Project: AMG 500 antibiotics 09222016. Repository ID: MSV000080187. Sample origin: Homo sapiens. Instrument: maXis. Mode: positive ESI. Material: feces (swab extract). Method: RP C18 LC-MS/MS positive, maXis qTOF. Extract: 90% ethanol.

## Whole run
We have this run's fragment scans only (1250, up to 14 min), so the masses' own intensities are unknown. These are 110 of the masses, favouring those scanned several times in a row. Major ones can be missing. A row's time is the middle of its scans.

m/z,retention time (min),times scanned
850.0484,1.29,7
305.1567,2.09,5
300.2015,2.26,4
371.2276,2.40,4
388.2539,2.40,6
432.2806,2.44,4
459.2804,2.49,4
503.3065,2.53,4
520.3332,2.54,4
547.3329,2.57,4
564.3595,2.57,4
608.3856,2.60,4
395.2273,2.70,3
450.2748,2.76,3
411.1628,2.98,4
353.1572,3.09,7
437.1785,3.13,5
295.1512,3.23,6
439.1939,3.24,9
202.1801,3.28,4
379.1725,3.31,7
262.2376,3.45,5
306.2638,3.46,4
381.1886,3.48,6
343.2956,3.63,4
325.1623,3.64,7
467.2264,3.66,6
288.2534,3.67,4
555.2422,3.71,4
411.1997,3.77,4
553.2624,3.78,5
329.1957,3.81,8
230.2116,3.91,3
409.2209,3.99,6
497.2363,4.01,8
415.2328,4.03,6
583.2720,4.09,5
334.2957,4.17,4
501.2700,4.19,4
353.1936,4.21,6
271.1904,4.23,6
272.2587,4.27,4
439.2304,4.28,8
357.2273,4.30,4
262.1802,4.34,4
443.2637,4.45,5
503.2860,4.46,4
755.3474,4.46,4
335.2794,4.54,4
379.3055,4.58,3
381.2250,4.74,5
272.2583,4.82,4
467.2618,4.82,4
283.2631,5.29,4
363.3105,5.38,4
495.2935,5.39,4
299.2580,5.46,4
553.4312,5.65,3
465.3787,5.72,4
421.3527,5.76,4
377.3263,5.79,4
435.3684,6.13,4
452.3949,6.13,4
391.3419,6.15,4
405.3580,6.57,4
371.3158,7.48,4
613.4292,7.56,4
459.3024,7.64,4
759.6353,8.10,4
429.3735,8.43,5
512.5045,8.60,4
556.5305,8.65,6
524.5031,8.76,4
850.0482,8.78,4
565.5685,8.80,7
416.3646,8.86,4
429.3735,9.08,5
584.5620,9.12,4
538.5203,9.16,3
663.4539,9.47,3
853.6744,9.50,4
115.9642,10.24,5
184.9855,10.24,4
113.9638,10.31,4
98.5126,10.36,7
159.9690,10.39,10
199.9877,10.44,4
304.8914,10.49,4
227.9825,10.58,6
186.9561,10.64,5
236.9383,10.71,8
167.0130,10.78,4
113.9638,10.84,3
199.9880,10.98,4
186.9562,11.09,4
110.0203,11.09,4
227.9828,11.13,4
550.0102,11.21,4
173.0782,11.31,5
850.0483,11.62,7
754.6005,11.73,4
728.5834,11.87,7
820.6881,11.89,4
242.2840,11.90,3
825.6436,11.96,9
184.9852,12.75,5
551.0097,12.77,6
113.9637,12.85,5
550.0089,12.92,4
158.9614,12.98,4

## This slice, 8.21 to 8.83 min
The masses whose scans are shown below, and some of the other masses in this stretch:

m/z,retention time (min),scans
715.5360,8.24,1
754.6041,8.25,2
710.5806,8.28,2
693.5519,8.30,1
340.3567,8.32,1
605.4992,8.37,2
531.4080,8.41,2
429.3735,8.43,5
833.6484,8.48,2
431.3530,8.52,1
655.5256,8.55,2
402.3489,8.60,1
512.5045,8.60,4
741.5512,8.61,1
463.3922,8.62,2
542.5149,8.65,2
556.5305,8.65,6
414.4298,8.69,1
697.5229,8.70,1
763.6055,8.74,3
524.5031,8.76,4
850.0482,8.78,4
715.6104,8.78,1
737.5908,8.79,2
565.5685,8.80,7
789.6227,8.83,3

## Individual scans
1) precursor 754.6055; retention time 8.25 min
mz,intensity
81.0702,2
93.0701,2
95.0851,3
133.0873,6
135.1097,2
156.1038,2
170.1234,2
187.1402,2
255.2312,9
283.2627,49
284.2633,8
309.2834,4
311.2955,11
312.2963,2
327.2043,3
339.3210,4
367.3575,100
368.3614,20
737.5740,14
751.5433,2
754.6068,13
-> Ion C40H84NO11+, likely [M+NH4]+ of C40H80O11; structure open.
Candidates for C40H80O11 [M+NH4]+, with the chance of each: CCCCCCCCCCCCCCCCCCCCCC(=O)OCCOCCOCCOCCOCCOCCOCCOCCOCCO (in silico): 16%; other: 84%
Assigned peaks: 255.2312: C16H31O2+; 283.2627: C18H35O2+; 311.2955: C20H39O2+; 367.3575: C24H47O2+; 737.5740: C40H81O11+; 754.6068: precursor

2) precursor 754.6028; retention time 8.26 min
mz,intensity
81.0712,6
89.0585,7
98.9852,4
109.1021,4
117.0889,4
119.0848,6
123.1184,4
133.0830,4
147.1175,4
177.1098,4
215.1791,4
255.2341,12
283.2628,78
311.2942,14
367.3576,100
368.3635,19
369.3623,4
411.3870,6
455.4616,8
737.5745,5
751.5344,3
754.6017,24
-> Ion C40H84NO11+, likely [M+NH4]+ of C40H80O11; structure open.
Candidates for C40H80O11 [M+NH4]+, with the chance of each: CCCCCCCCCCCCCCCCCCCCCC(=O)OCCOCCOCCOCCOCCOCCOCCOCCOCCO (in silico): 16%; other: 84%
Assigned peaks: 119.0848: C9H11+; 283.2628: C18H35O2+; 311.2942: C20H39O2+; 367.3576: C24H47O2+; 737.5745: C40H81O11+; 754.6017: precursor

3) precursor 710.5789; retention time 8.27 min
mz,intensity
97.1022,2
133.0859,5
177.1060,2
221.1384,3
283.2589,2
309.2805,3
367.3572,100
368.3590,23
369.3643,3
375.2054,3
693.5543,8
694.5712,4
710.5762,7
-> [M+NH4]+ of C38H76O10; a weak lead is CCCCCCCCCCCCCCCCCCCCCC(=O)OCCOCCOCCOCCOCCOCCOCCOCCO or something close to it. Likely class: Fatty Acyls.
Assigned peaks: 367.3572: C24H47O2+; 693.5543: C38H77O10+; 710.5762: precursor

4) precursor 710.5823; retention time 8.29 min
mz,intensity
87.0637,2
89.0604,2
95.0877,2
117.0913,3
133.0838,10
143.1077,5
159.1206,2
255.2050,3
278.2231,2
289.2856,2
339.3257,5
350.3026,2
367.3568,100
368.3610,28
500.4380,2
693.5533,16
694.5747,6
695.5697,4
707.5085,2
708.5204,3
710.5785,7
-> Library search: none. Tentative formulas, best first: C44H76N3O4+ 0.31. Neutral losses: NH3 to 693.5533.

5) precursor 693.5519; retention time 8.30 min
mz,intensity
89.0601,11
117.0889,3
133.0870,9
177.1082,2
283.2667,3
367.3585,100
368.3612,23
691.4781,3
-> Comes out with scan 3, and together they fit one molecule, C38H76O10, as [M+NH4]+ there and [M+H]+ here. [M+H]+ of C38H76O10; a weak lead is CCCCCCCCCCCCCCCCCCCCCC(=O)OCCOCCOCCOCCOCCOCCOCCOCCO or something close to it.
Assigned peaks: 367.3585: C24H47O2+

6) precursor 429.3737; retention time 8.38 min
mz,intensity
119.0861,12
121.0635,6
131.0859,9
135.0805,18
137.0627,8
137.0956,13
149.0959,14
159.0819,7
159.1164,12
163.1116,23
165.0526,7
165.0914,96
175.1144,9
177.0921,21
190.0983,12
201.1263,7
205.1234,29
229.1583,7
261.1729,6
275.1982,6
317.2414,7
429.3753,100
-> Ion C29H49O2+, likely [M+H]+ of C29H48O2; structure open.
Assigned peaks: 119.0861: C9H11+; 131.0859: C10H11+; 135.0805: C9H11O+; 137.0956: C9H13O+; 149.0959: C10H13O+; 159.1164: C12H15+; 163.1116: C11H15O+; 165.0914: C10H13O2+; 190.0983: C12H14O2+•; 201.1263: C14H17O+; 205.1234: C13H17O2+; 229.1583: C16H21O+; 429.3753: precursor

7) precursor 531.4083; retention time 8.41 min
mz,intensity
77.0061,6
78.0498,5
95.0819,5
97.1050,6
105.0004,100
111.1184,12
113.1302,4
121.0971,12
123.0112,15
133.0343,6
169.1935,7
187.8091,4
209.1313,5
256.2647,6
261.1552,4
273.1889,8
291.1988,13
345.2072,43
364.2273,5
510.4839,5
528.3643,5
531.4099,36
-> Ion C30H59O5S+, likely [M+H]+ of C30H58O5S; structure open.
Candidates for C30H58O5S [M+H]+, with the chance of each: Didodecyl 3,3'-sulphinylbispropionate, CCCCCCCCCCCCOC(=O)CC[S+]([O-])CCC(=O)OCCCCCCCCCCCC: 21%; CCCCCCCCCCCCOC(=O)CCSCCC(=O)OCCCCCCC(O)CCCCC: 12%; other: 67%
Assigned peaks: 77.0061: C2H5OS+; 105.0004: C3H5O2S+; 123.0112: C3H7O3S+; 209.1313: C16H17+; 273.1889: C15H29O2S+; 291.1988: C15H31O3S+; 345.2072: C18H33O4S+; 531.4099: precursor

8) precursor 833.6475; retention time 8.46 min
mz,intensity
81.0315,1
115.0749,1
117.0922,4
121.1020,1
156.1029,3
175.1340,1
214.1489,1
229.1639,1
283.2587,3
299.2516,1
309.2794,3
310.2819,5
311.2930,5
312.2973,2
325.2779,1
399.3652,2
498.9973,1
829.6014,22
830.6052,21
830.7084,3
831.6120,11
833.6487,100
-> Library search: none. No confident formula. Fragments with one fitting formula: 156.1029 C8H14NO2+, 121.1020 C9H13+.

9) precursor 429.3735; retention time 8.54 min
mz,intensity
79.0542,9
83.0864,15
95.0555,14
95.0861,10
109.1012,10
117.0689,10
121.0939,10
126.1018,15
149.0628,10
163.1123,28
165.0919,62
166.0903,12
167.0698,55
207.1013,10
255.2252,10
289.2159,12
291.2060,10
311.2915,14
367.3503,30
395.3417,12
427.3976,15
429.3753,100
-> Best ion formula, uncertain: C29H49O2+.

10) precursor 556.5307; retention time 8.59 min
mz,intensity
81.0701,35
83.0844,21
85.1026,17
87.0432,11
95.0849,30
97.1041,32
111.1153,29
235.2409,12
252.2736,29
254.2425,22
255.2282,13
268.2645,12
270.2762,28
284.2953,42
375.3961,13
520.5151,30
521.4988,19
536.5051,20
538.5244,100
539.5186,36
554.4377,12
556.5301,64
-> Best ion formula, uncertain: C34H70NO4+. A better scan would help confirm this.

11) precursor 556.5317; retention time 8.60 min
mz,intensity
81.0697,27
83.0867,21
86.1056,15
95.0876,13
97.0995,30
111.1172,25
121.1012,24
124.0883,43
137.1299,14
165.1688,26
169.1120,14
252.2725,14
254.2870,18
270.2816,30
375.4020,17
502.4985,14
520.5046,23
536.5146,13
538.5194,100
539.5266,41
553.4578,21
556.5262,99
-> Best ion formula, uncertain: C34H70NO4+.

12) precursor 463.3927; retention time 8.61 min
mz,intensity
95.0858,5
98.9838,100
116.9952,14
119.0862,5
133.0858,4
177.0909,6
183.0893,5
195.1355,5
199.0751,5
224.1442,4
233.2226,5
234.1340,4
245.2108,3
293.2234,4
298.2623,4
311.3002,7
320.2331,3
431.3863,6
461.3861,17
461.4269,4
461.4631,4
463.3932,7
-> Best ion formula, uncertain: C26H56O4P+.
Assigned peaks: 95.0858: C7H11+; 98.9838: H4O4P+; 119.0862: C9H11+; 463.3932: precursor

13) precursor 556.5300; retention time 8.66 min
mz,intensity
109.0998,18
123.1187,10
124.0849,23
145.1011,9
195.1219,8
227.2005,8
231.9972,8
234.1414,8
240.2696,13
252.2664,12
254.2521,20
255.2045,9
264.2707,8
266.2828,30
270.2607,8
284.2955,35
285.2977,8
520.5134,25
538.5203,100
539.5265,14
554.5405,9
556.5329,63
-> Ion C34H70NO4+, likely [M+H]+ of C34H69NO4; structure open.
Assigned peaks: 145.1011: C11H13+; 227.2005: C14H27O2+; 240.2696: C16H34N+; 266.2828: C18H36N+; 284.2955: C18H38NO+; 538.5203: C34H68NO3+; 556.5329: precursor

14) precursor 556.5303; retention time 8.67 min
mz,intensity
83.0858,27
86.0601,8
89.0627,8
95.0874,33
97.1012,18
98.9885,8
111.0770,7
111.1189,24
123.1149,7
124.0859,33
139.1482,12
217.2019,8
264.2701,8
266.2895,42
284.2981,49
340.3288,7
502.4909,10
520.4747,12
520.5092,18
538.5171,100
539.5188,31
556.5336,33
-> Tentatively the lipid Cer 34:0;O3 (C34H69NO4, [M+H]+). Some main peaks are unassigned, so the spectrum may be mixed.

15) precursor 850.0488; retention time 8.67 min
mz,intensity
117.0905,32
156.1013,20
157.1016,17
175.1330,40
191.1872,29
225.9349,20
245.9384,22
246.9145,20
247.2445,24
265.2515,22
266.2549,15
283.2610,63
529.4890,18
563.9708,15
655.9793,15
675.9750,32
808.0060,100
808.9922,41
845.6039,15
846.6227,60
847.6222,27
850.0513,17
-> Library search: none. No confident formula. Fragments with one fitting formula: 157.1016 C12H13+.

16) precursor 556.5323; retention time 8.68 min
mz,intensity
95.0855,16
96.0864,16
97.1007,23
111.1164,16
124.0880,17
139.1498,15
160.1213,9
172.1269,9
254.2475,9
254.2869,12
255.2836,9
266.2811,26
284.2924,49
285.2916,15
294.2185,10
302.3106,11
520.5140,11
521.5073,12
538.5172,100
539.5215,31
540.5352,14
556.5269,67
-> Tentatively the lipid Cer 34:0;O3 (C34H69NO4, [M+H]+).

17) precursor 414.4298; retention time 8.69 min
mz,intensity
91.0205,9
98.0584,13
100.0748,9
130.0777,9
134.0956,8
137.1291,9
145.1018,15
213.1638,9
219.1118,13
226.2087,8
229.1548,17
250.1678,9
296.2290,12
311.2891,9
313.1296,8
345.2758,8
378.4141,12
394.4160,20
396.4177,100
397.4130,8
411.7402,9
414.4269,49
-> Best ion formula, uncertain: C26H56NO2+.

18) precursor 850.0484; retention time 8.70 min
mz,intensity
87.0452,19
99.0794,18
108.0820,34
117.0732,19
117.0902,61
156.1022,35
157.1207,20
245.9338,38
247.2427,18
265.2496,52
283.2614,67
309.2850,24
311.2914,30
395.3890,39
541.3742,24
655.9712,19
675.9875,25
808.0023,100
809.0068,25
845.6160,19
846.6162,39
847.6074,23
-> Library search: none. No confident formula. Neutral losses: C3H6 to 808.0023. Fragments with one fitting formula: 156.1022 C8H14NO2+.

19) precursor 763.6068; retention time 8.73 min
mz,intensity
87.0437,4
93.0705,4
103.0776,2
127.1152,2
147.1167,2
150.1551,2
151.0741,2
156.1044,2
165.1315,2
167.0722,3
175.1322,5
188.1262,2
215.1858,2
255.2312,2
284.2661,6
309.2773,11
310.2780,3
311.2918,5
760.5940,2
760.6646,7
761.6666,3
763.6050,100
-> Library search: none. No confident formula. Fragments with one fitting formula: 147.1167 C11H15+, 93.0705 C7H9+, 87.0437 C4H7O2+.

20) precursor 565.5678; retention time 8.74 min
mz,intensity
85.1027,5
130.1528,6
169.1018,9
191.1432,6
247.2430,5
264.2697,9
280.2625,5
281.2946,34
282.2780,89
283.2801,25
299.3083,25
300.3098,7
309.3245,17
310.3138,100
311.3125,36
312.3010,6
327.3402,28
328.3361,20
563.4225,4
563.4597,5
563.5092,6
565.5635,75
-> Ion formula C36H73N2O2+; adduct and structure open. A better scan would help confirm this.

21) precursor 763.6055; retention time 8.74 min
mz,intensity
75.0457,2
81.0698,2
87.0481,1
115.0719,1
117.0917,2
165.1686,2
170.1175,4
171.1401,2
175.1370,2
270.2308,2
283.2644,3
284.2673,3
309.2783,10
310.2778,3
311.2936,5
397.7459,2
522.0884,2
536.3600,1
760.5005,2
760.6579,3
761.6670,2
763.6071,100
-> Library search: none. No confident formula. Fragments with one fitting formula: 117.0917 C6H13O2+, 81.0698 C6H9+.

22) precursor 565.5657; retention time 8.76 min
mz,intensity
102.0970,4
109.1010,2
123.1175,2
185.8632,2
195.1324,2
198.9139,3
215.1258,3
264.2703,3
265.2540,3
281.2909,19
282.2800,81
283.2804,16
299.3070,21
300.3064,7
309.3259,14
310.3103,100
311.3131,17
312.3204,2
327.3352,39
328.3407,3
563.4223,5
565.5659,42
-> Likely N-[2-(hexadecanoylamino)ethyl]octadecanamide, CCCCCCCCCCCCCCCCCC(=O)NCCNC(=O)CCCCCCCCCCCCCCC or a close isomer (C36H72N2O2, [M+H]+).
Assigned peaks: 282.2800: C18H36NO+; 299.3070: C18H39N2O+; 309.3259: C20H41N2+; 310.3103: C20H40NO+; 327.3352: C20H43N2O+; 565.5659: precursor

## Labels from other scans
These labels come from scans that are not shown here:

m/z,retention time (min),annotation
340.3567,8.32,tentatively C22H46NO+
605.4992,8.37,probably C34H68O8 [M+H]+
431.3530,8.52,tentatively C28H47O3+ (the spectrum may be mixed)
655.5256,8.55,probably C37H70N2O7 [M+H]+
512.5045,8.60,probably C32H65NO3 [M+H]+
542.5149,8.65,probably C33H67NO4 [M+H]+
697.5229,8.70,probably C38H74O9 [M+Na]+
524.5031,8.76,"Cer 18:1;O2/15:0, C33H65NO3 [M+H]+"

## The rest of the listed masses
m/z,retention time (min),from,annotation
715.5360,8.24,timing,"probably [M+Na]+ of the molecule that gives 693.5519 (C38H76O10), usually a lab contaminant"
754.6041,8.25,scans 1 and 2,probably C40H80O11 [M+NH4]+
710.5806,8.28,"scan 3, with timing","probably [M+NH4]+ of the molecule that gives 693.5519 (C38H76O10), usually a lab contaminant"
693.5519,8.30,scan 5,"tentatively CCCCCCCCCCCCCCCCCCCCCC(=O)OCCOCCOCCOCCOCCOCCOCCOCCO or an isomer, C38H76O10 [M+H]+, usually a lab contaminant"
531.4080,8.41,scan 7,probably C30H58O5S [M+H]+
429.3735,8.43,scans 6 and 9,probably C29H48O2 [M+H]+
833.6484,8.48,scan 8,unlabelled
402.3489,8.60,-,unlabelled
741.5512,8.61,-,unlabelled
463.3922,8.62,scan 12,tentatively C26H56O4P+
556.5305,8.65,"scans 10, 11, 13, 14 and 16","tentatively Cer 34:0;O3, C34H69NO4 [M+H]+ (the spectrum may be mixed)"
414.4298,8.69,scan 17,tentatively C26H56NO2+
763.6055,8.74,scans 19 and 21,unlabelled
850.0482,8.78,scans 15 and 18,unlabelled
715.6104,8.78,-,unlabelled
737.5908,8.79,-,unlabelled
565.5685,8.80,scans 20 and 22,"likely N-[2-(hexadecanoylamino)ethyl]octadecanamide or an isomer, C36H72N2O2 [M+H]+, usually a lab contaminant"
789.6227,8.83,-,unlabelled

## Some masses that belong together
- At 8.30 min, 3 masses probably come from one molecule, tentatively CCCCCCCCCCCCCCCCCCCCCC(=O)OCCOCCOCCOCCOCCOCCOCCOCCO or an isomer (C38H76O10), usually a lab contaminant: 693.5519 [M+H]+, 715.5360 [M+Na]+ and 710.5806 [M+NH4]+.